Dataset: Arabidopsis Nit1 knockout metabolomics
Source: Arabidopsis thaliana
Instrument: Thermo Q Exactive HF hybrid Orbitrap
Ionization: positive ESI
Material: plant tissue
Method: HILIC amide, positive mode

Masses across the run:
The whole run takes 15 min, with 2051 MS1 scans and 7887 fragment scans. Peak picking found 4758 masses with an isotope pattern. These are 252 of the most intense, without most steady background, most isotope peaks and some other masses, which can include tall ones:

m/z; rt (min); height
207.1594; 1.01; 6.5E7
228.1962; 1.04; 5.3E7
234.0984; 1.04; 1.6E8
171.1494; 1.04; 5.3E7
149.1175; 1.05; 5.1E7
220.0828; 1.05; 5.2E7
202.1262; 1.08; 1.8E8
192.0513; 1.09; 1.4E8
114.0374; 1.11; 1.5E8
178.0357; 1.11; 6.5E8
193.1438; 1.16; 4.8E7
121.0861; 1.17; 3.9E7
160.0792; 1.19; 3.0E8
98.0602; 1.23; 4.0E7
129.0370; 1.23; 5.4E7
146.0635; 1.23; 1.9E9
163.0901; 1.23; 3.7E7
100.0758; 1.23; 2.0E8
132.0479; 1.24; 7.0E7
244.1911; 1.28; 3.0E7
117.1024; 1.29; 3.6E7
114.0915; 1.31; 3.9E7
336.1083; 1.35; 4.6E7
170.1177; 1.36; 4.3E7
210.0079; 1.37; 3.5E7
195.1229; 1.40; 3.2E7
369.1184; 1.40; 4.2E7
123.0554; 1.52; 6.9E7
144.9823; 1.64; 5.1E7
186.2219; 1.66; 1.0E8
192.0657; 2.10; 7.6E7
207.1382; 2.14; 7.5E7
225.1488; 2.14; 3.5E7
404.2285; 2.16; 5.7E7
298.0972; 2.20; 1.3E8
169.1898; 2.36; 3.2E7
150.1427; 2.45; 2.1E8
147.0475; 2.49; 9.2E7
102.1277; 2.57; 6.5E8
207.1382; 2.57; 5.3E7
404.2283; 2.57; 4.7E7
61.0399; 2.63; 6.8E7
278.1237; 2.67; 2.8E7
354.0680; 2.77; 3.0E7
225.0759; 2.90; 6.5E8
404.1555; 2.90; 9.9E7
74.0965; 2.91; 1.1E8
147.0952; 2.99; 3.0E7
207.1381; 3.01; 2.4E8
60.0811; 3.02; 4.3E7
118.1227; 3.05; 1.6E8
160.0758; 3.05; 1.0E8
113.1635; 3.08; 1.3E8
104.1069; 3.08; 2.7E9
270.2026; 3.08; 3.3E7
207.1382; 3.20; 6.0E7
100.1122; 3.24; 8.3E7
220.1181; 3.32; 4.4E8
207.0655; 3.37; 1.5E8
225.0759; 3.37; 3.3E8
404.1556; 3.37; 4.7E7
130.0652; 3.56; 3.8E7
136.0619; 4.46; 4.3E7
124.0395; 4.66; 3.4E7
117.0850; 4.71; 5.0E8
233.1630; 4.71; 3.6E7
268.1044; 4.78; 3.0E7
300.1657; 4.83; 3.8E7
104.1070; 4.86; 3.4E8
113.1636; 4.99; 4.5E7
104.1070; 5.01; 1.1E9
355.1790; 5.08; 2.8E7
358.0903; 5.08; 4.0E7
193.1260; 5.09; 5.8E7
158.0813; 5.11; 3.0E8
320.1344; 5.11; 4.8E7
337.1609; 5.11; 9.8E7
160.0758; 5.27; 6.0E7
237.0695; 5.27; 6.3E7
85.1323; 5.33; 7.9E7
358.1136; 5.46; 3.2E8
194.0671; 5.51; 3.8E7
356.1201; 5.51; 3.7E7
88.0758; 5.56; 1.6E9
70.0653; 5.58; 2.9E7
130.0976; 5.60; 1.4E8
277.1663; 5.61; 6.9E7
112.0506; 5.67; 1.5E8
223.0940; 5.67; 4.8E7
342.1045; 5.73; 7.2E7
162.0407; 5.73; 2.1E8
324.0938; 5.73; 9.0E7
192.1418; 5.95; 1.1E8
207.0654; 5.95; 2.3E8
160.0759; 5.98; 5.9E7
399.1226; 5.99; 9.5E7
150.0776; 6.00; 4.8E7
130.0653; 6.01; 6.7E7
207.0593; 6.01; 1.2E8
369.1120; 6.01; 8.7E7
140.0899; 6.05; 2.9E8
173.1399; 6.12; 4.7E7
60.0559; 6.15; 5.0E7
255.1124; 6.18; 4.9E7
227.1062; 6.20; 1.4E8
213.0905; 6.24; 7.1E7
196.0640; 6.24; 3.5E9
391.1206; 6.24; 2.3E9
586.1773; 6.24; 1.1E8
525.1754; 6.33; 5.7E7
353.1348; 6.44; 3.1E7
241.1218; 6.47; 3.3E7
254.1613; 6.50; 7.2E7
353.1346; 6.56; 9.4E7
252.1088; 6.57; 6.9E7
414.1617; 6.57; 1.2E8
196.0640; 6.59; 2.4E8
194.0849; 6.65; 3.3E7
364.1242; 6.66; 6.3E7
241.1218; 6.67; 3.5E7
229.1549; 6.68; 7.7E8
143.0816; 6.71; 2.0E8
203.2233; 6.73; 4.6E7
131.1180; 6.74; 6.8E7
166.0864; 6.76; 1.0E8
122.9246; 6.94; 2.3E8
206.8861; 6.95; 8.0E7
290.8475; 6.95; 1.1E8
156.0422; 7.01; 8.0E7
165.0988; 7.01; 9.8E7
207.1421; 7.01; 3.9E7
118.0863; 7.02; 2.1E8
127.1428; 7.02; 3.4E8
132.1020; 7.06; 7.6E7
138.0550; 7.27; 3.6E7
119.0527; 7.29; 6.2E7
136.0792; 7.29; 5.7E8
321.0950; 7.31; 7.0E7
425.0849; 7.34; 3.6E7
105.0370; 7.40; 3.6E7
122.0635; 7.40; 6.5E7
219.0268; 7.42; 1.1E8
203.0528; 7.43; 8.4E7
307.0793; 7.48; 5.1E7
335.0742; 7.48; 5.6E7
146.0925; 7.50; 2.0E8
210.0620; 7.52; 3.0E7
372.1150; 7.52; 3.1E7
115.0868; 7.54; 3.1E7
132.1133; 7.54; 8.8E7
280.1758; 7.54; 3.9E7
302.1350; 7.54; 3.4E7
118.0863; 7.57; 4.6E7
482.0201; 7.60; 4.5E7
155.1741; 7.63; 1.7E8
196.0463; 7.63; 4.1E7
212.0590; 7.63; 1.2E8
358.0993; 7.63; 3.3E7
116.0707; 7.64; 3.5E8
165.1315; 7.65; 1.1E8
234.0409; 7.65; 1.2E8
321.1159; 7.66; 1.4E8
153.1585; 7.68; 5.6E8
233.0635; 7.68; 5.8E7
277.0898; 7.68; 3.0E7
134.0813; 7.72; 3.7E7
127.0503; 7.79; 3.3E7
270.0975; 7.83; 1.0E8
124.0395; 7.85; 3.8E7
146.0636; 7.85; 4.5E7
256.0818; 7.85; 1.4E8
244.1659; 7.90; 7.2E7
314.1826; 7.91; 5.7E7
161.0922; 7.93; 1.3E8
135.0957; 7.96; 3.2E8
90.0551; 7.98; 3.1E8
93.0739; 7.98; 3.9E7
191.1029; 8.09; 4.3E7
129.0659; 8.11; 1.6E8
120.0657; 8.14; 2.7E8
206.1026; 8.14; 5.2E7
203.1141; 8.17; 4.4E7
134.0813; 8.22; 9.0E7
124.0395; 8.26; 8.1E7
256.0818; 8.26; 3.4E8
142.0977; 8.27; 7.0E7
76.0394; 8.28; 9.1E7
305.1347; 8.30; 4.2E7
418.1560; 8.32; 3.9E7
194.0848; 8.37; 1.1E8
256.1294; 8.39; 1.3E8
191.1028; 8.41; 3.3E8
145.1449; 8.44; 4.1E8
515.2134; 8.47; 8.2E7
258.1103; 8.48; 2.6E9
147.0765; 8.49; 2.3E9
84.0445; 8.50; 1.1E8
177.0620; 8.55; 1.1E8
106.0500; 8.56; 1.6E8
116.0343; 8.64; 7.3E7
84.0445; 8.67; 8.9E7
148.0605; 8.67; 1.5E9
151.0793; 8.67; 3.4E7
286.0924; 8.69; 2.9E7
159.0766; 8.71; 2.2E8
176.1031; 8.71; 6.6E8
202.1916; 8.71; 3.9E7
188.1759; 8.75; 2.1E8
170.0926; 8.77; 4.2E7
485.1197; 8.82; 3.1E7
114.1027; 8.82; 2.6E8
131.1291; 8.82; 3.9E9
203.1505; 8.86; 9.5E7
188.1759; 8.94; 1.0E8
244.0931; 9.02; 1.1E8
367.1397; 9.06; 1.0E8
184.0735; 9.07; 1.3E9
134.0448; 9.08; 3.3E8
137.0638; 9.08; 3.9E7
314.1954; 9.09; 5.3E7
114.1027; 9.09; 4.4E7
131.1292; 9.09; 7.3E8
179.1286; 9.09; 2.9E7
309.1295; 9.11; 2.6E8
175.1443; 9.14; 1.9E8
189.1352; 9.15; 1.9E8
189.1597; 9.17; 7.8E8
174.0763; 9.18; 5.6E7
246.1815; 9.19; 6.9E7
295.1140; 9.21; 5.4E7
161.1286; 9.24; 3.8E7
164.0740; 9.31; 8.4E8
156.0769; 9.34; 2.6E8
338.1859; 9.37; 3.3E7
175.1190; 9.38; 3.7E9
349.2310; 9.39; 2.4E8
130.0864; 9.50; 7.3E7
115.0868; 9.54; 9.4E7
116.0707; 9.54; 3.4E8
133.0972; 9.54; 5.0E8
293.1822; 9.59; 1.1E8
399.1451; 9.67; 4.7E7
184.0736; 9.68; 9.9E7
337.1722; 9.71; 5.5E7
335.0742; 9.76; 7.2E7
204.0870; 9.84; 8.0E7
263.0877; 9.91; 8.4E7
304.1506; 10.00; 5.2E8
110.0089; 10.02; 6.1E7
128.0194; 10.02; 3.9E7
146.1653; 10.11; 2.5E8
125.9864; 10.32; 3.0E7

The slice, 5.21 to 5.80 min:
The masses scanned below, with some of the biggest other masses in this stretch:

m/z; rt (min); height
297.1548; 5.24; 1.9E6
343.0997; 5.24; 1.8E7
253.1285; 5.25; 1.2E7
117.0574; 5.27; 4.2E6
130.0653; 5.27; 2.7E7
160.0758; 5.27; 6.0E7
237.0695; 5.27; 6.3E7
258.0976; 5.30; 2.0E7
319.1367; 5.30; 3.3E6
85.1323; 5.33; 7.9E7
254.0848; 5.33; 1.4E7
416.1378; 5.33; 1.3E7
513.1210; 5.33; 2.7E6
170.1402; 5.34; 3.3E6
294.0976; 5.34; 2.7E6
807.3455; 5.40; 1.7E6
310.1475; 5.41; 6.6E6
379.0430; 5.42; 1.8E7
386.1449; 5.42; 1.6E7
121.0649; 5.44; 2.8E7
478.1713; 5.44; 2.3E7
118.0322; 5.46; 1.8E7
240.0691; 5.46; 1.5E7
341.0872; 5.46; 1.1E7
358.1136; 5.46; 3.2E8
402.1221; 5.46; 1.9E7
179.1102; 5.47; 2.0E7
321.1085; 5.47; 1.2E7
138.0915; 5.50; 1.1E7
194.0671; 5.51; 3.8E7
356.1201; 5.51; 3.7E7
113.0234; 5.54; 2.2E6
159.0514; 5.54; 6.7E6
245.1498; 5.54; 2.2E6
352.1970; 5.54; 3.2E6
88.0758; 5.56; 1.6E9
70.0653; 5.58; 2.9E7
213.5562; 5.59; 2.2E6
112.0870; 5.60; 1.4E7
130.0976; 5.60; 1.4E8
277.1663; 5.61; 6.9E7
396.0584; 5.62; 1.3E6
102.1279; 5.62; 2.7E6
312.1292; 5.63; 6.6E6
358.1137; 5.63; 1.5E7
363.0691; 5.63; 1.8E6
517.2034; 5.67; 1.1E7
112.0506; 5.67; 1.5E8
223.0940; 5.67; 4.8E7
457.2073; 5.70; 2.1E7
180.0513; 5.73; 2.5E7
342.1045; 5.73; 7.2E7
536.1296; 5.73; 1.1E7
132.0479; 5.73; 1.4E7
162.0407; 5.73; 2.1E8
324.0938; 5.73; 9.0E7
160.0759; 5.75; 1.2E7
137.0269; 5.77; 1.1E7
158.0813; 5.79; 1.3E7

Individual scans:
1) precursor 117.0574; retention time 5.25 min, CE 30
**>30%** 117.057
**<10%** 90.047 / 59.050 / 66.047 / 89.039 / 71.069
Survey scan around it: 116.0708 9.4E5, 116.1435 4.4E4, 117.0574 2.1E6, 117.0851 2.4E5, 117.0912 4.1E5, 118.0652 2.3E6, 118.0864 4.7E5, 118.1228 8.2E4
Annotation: Precursor loses HCN to 90.047. Low-mass fragments fit 89.039 C7H5+.

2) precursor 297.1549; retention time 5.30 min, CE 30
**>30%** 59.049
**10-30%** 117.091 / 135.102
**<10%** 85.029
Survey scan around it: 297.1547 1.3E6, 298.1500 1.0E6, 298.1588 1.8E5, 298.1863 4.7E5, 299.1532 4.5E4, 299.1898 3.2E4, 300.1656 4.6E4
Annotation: Likely formula C12H24O8 ([M+H]+, ion C12H25O8+). Class: Organooxygen compounds.
Fragment ions:
- 59.049 C3H7O+
- 117.091 C6H13O2+
- 135.102 C6H15O3+

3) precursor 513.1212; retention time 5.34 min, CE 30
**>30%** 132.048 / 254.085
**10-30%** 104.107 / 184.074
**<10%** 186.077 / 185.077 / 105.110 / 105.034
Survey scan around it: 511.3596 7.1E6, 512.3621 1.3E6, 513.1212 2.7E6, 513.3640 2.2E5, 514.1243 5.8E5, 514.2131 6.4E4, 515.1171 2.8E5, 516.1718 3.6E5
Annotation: Likely formula C18H25NO11S2 ([M+NH4]+, ion C18H29N2O11S2+).
Possible structures for C18H25NO11S2 [M+NH4]+ (probability):
- O=C(OCCCCC(=NOS(=O)(=O)O)SC1OC(CO)C(O)C(O)C1O)c1ccccc1 9%
- 2-Benzoyloxy-1-ethylethyl glucosinolate, CCC(COC(=O)c1ccccc1)C(=NOS(=O)(=O)O)SC1OC(CO)C(O)C(O)C1O 4%
- something else 87%
Fragment ions:
- 104.107 C5H14NO+
- 105.034 C7H5O+
- 132.048 C5H10NOS+
- 254.085 C12H16NO3S+

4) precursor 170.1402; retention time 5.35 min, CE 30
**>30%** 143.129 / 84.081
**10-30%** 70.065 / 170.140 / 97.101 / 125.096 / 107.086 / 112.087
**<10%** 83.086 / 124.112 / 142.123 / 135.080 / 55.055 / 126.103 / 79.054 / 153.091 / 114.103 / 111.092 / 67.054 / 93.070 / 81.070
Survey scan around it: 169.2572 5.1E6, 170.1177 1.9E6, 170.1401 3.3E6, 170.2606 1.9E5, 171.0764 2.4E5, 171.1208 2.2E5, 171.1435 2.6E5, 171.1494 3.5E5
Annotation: Likely formula C7H15N5 ([M+H]+, ion C7H16N5+).
Fragment ions:
- 55.055 C4H7+
- 70.065 C4H8N+
- 84.081 C5H10N+ (C2H6N4 lost)
- 112.087 C5H10N3+ (C2H6N2 lost)
- 126.103 C6H12N3+ (CH4N2 lost)
- 143.129 C6H15N4+ (HCN lost)
- 170.140 C7H16N5+ precursor

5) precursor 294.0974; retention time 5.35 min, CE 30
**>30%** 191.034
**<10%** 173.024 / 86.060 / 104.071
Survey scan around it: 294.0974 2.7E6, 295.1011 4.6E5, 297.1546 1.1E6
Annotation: Ion formula C14H16NO6+; adduct and structure open.
Fragment ions:
- 191.034 C10H7O4+

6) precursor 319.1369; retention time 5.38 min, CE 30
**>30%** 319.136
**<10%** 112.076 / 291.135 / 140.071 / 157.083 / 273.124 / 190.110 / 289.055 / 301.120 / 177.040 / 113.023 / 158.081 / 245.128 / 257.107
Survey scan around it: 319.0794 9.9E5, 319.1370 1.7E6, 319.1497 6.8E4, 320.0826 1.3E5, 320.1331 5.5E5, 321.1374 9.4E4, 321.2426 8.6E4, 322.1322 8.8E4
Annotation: Ion formula C12H24NaO8+; adduct and structure open. This ion alone may not settle the call.

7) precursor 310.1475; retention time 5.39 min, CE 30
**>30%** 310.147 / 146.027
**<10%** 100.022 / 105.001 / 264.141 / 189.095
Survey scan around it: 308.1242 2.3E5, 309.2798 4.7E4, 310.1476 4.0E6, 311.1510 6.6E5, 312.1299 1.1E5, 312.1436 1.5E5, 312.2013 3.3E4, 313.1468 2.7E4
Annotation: Likely formula C16H23NO3S ([M+H]+, ion C16H24NO3S+). Class: Carboxylic acids and derivatives.
Possible structures for C16H23NO3S [M+H]+ (probability):
- CCC(C)(C)c1ccc(OCC2NC(C(=O)O)CS2)cc1 16%
- Cc1ccc(C(C)(C)C)c(OCC2NC(C(=O)O)CS2)c1 4%
- something else 80%
Fragment ions:
- 100.022 C4H6NS+
- 105.001 C3H5O2S+
- 146.027 C5H8NO2S+
- 310.147 C16H24NO3S+ precursor

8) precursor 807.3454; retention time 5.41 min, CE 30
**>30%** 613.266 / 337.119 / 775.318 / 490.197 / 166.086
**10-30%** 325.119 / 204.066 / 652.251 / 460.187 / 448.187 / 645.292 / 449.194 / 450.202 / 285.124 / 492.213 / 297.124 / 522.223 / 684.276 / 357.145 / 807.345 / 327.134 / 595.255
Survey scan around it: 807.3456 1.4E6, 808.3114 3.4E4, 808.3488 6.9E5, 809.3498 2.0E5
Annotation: Likely formula C41H50N4O13 ([M+H]+, ion C41H51N4O13+). Class: Tetrapyrroles and derivatives.
Possible structures for C41H50N4O13 [M+H]+ (probability):
- C=CC1=C(C)C(Cc2[nH]c(C3c4[nH]c(Cc5[nH]c(C=O)c(C)c5CCOC5OC(CO)C(O)C(O)C5O)c(C)c4C(=O)C3C(=O)OC)c(CCC(=O)O)c2C)NC1=O 48%
- something else 52%
Fragment ions:
- 166.086 C9H12NO2+
- 204.066 C11H10NO3+
- 285.124 C16H17N2O3+
- 297.124 C17H17N2O3+
- 325.119 C18H17N2O4+
- 327.134 C18H19N2O4+
- 337.119 C19H17N2O4+
- 357.145 C19H21N2O5+
- 448.187 C25H26N3O5+
- 449.194 C25H27N3O5+•
- 450.202 C25H28N3O5+
- 460.187 C26H26N3O5+
- 490.197 C27H28N3O6+
- 492.213 C27H30N3O6+
- 522.223 C28H32N3O7+
- 645.292 C35H41N4O8+
- 652.251 C33H38N3O11+
- 684.276 C34H42N3O12+
- 775.318 C40H47N4O12+ (CH4O lost)
- 807.345 C41H51N4O13+ precursor

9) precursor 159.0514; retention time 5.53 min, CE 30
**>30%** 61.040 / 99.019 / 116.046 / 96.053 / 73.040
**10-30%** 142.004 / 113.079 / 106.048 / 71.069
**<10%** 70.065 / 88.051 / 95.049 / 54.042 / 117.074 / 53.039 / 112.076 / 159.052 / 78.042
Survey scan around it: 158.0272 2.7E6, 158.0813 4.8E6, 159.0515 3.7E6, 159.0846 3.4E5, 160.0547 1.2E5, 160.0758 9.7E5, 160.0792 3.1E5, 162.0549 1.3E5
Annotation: Level 3: C4H6N4O3 | [M+H]+ | Allantoin or isomer | N=C(O)NC1N=C(O)N=C1O Alternative with the same formula: allantonin (NC(=O)Nc1[nH]c(=O)[nH]c1O). Compound class: Organoheterocyclic compounds / Azoles.
Fragment ions:
- 73.040 C2H5N2O+ (C2H2N2O2 lost)
- 99.019 C3H3N2O2+ (CH4N2O lost)
- 116.046 C3H6N3O2+ (HNCO lost)
- 159.052 C4H7N4O3+ precursor

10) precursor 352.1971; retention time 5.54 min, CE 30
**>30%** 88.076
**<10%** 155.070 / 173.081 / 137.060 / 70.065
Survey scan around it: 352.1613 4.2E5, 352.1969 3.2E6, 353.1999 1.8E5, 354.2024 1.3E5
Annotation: Ion formula C15H30NO8+; adduct and structure open.
Fragment ions:
- 88.076 C4H10NO+
- 155.070 C8H11O3+
- 173.081 C8H13O4+

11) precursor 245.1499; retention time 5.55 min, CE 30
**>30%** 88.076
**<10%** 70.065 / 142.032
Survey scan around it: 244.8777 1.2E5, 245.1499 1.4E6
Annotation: Ion formula C11H21N2O4+; adduct and structure open.
Fragment ions:
- 88.076 C4H10NO+

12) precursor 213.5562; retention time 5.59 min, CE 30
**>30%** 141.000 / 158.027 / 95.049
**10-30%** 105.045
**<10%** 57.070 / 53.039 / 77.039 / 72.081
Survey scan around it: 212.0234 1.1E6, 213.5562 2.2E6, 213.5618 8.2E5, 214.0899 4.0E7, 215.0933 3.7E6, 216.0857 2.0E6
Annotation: Not annotated.

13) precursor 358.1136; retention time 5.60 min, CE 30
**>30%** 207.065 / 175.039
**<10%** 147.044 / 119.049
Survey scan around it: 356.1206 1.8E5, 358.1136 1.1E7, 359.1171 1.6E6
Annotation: [M+NH4]+ of C15H16O9; best candidate, uncertain: Sinapoyl malate, COc1cc(C=CC(=O)OC(CC(=O)O)C(=O)O)cc(OC)c1O. Class: Cinnamic acids and derivatives.
Possible structures for C15H16O9 [M+NH4]+ (probability):
- Sinapoyl malate, COc1cc(C=CC(=O)OC(CC(=O)O)C(=O)O)cc(OC)c1O 55%
- something else 45%
Fragment ions:
- 119.049 C8H7O+
- 147.044 C9H7O2+
- 175.039 C10H7O3+
- 207.065 C11H11O4+

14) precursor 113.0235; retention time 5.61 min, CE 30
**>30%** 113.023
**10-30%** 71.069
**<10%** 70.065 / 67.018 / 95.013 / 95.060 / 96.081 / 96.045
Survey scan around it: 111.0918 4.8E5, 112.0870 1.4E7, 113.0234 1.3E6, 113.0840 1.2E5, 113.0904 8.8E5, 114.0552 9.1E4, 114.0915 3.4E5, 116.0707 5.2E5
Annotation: Precursor loses CH2O2 to 67.018. Low-mass fragments fit 95.013 C5H3O2+, 67.018 C4H3O+.

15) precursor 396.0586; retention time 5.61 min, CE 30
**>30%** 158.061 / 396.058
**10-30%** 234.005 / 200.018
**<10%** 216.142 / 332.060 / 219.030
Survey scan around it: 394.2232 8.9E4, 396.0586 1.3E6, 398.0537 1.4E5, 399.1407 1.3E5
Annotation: Likely formula C12H23NO6S3 ([M+Na]+, ion C12H23NNaO6S3+). Class: Organooxygen compounds. This ion alone may not settle the call.
Fragment ions:
- 216.142 C11H22NOS+
- 219.030 C6H12NaO5S+
- 234.005 C6H13NNaOS3+
- 332.060 C11H19NNaO5S2+ (CH4OS lost)
- 396.058 C12H23NNaO6S3+ precursor

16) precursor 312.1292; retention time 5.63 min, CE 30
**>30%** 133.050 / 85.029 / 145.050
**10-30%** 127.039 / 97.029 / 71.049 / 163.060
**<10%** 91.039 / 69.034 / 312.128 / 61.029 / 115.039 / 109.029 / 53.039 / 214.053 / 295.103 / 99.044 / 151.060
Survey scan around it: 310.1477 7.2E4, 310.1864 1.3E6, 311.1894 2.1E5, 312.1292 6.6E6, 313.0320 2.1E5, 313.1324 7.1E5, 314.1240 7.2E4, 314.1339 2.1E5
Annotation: Likely formula C11H18O9 ([M+NH4]+, ion C11H22NO9+). Class: Organooxygen compounds.
Fragment ions:
- 69.034 C4H5O+
- 71.049 C4H7O+
- 85.029 C4H5O2+
- 91.039 C3H7O3+
- 97.029 C5H5O2+
- 127.039 C6H7O3+
- 133.050 C5H9O4+
- 145.050 C6H9O4+
- 163.060 C6H11O5+
- 312.128 C11H22NO9+ precursor

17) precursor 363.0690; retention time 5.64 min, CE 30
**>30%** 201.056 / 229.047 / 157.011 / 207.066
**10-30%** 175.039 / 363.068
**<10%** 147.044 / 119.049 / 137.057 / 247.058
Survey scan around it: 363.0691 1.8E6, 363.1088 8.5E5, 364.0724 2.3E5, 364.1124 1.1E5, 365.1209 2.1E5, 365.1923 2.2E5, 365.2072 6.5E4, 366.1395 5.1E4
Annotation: Comes out with scan 13, and the two masses fit one molecule, C15H16O9, as [M+NH4]+ there and [M+Na]+ here. Likely Sinapoyl malate, COc1cc(C=CC(=O)OC(CC(=O)O)C(=O)O)cc(OC)c1O (C15H16O9, [M+Na]+). Class: Cinnamic acids and derivatives.
Possible structures for C15H16O9 [M+Na]+ (probability):
- Sinapoyl malate, COc1cc(C=CC(=O)OC(CC(=O)O)C(=O)O)cc(OC)c1O 79%
- something else 21%
Fragment ions:
- 147.044 C9H7O2+ coumaroyl acylium
- 157.011 C4H6NaO5+
- 175.039 C10H7O3+
- 201.056 C12H9O3+
- 207.066 C11H11O4+ (*C(=O)C=Cc1cc(OC)c(O)c(OC)c1)
- 229.047 C11H10NaO4+
- 363.068 C15H16NaO9+ precursor

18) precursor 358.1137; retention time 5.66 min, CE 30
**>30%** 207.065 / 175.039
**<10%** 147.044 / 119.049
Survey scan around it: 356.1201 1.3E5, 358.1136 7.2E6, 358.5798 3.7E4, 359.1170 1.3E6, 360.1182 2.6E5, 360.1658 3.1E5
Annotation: Appears at about the same time as scan 17, and the two masses fit one molecule, C15H16O9, as [M+Na]+ there and [M+NH4]+ here. [M+NH4]+ of C15H16O9; best candidate, uncertain: Sinapoyl malate, COc1cc(C=CC(=O)OC(CC(=O)O)C(=O)O)cc(OC)c1O. Class: Cinnamic acids and derivatives.
Possible structures for C15H16O9 [M+NH4]+ (probability):
- Sinapoyl malate, COc1cc(C=CC(=O)OC(CC(=O)O)C(=O)O)cc(OC)c1O 55%
- something else 45%
Fragment ions:
- 147.044 C9H7O2+
- 175.039 C10H7O3+
- 207.065 C11H11O4+

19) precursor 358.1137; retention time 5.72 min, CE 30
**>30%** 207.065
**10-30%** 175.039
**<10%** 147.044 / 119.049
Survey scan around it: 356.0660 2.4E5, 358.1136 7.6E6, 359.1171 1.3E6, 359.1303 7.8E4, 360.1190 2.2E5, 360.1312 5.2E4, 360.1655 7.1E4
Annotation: Elutes with scan 17, and together they fit one molecule, C15H16O9, as [M+Na]+ there and [M+NH4]+ here. [M+NH4]+ of C15H16O9; best candidate, uncertain: Sinapoyl malate, COc1cc(C=CC(=O)OC(CC(=O)O)C(=O)O)cc(OC)c1O. Class: Cinnamic acids and derivatives.
Possible structures for C15H16O9 [M+NH4]+ (probability):
- Sinapoyl malate, COc1cc(C=CC(=O)OC(CC(=O)O)C(=O)O)cc(OC)c1O 55%
- something else 45%
Fragment ions:
- 147.044 C9H7O2+
- 175.039 C10H7O3+
- 207.065 C11H11O4+

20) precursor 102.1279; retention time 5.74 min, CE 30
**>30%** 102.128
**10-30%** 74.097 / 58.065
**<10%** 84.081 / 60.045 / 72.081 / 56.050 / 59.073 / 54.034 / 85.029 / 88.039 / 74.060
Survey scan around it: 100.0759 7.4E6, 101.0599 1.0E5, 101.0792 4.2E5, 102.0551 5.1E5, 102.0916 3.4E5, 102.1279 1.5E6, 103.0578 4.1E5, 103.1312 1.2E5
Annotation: [M+H]+ of C6H15N; best candidate, uncertain: Triethylamine, CCN(CC)CC. Class: Organonitrogen compounds.
Possible structures for C6H15N [M+H]+ (probability):
- Triethylamine, CCN(CC)CC 52%
- something else 48%
Fragment ions:
- 58.065 C3H8N+ (C3H8 lost)
- 72.081 C4H10N+ (C2H6 lost)
- 74.097 C4H12N+ (C2H4 lost)
- 102.128 C6H16N+ precursor

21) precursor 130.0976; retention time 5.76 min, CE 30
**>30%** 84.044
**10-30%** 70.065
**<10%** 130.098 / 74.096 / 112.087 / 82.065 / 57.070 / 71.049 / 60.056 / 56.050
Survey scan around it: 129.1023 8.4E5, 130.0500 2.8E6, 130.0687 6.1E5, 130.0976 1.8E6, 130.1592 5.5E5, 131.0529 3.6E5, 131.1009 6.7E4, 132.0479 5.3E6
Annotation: Likely formula C5H11N3O ([M+H]+, ion C5H12N3O+). The spectrum may be mixed.
Fragment ions:
- 70.065 C4H8N+ (CH4N2O lost)
- 74.096 C4H12N+ (CN2O lost)
- 84.044 C4H6NO+ (CH6N2 lost)
- 112.087 C5H10N3+ (H2O lost)
- 130.098 C5H12N3O+ precursor

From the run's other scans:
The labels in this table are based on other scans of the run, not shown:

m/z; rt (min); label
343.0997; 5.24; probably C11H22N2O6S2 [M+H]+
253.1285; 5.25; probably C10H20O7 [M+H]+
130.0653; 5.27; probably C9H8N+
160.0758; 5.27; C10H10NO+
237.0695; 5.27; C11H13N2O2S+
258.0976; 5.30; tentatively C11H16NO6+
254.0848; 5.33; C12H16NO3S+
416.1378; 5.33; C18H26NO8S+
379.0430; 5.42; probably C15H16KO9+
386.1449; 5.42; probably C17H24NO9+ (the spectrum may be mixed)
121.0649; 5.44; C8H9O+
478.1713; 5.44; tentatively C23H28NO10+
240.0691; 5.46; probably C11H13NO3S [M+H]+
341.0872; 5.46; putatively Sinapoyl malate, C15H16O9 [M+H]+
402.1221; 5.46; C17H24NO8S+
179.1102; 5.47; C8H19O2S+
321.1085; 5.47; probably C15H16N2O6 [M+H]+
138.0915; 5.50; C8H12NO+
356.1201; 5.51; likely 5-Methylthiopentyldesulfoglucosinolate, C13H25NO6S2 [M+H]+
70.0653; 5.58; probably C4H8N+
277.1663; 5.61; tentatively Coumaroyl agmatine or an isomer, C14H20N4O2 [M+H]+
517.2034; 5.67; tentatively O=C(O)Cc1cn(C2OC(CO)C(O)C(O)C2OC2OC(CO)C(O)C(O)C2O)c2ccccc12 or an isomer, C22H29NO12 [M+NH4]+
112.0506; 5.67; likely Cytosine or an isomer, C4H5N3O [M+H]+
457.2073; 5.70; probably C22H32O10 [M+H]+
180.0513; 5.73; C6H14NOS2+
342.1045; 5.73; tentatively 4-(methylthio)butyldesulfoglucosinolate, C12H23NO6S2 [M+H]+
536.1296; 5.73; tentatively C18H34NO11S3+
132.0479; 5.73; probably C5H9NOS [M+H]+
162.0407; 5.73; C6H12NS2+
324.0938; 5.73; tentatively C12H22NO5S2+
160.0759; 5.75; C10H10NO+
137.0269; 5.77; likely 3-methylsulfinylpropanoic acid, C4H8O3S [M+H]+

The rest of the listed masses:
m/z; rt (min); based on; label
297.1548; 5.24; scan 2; probably C12H24O8 [M+H]+
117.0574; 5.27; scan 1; unknown
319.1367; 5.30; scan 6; probably C12H24NaO8+
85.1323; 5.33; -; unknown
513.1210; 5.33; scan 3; probably C18H25NO11S2 [M+NH4]+
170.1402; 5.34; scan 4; probably C7H15N5 [M+H]+
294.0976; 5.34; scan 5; C14H16NO6+
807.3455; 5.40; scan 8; probably C41H50N4O13 [M+H]+
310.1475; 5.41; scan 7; probably C16H23NO3S [M+H]+
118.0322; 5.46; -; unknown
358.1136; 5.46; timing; probably [M+NH4]+ of the molecule that gives 341.0872 (putatively Sinapoyl malate)
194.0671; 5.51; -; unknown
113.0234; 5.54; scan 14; unknown
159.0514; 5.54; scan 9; tentatively Allantoin or an isomer, C4H6N4O3 [M+H]+
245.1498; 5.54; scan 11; C11H21N2O4+
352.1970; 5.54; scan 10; C15H30NO8+
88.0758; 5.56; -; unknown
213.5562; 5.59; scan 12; unknown
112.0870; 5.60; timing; probably [M+H-H2O]+ of the molecule that gives 130.0976 (C5H11N3O)
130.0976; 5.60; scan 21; probably C5H11N3O [M+H]+ (the spectrum may be mixed)
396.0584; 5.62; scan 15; probably C12H23NO6S3 [M+Na]+
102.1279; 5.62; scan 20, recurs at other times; tentatively Triethylamine, C6H15N [M+H]+, usually a lab contaminant (perhaps background, or a peak's tail)
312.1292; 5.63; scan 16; probably C11H18O9 [M+NH4]+
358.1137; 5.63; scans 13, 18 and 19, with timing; probably [M+NH4]+ of the molecule that gives 363.0691 (likely Sinapoyl malate)
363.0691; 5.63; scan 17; likely Sinapoyl malate, C15H16O9 [M+Na]+
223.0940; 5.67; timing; probably [2M+H]+ of the molecule that gives 112.0506 (likely Cytosine or an isomer)
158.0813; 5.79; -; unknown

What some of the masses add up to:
- At 5.46 min, 2 masses probably come from one molecule, putatively Sinapoyl malate (C15H16O9): 341.0872 [M+H]+ and 358.1136 [M+NH4]+.
- At 5.60 min, 2 masses probably come from one molecule, C5H11N3O: 130.0976 [M+H]+ and 112.0870 [M+H-H2O]+.
- At 5.63 min, 2 masses probably come from one molecule, likely Sinapoyl malate (C15H16O9): 363.0691 [M+Na]+ and 358.1137 [M+NH4]+.
- At 5.67 min, 2 masses probably come from one molecule, likely Cytosine or an isomer (C4H5N3O): 112.0506 [M+H]+ and 223.0940 [2M+H]+.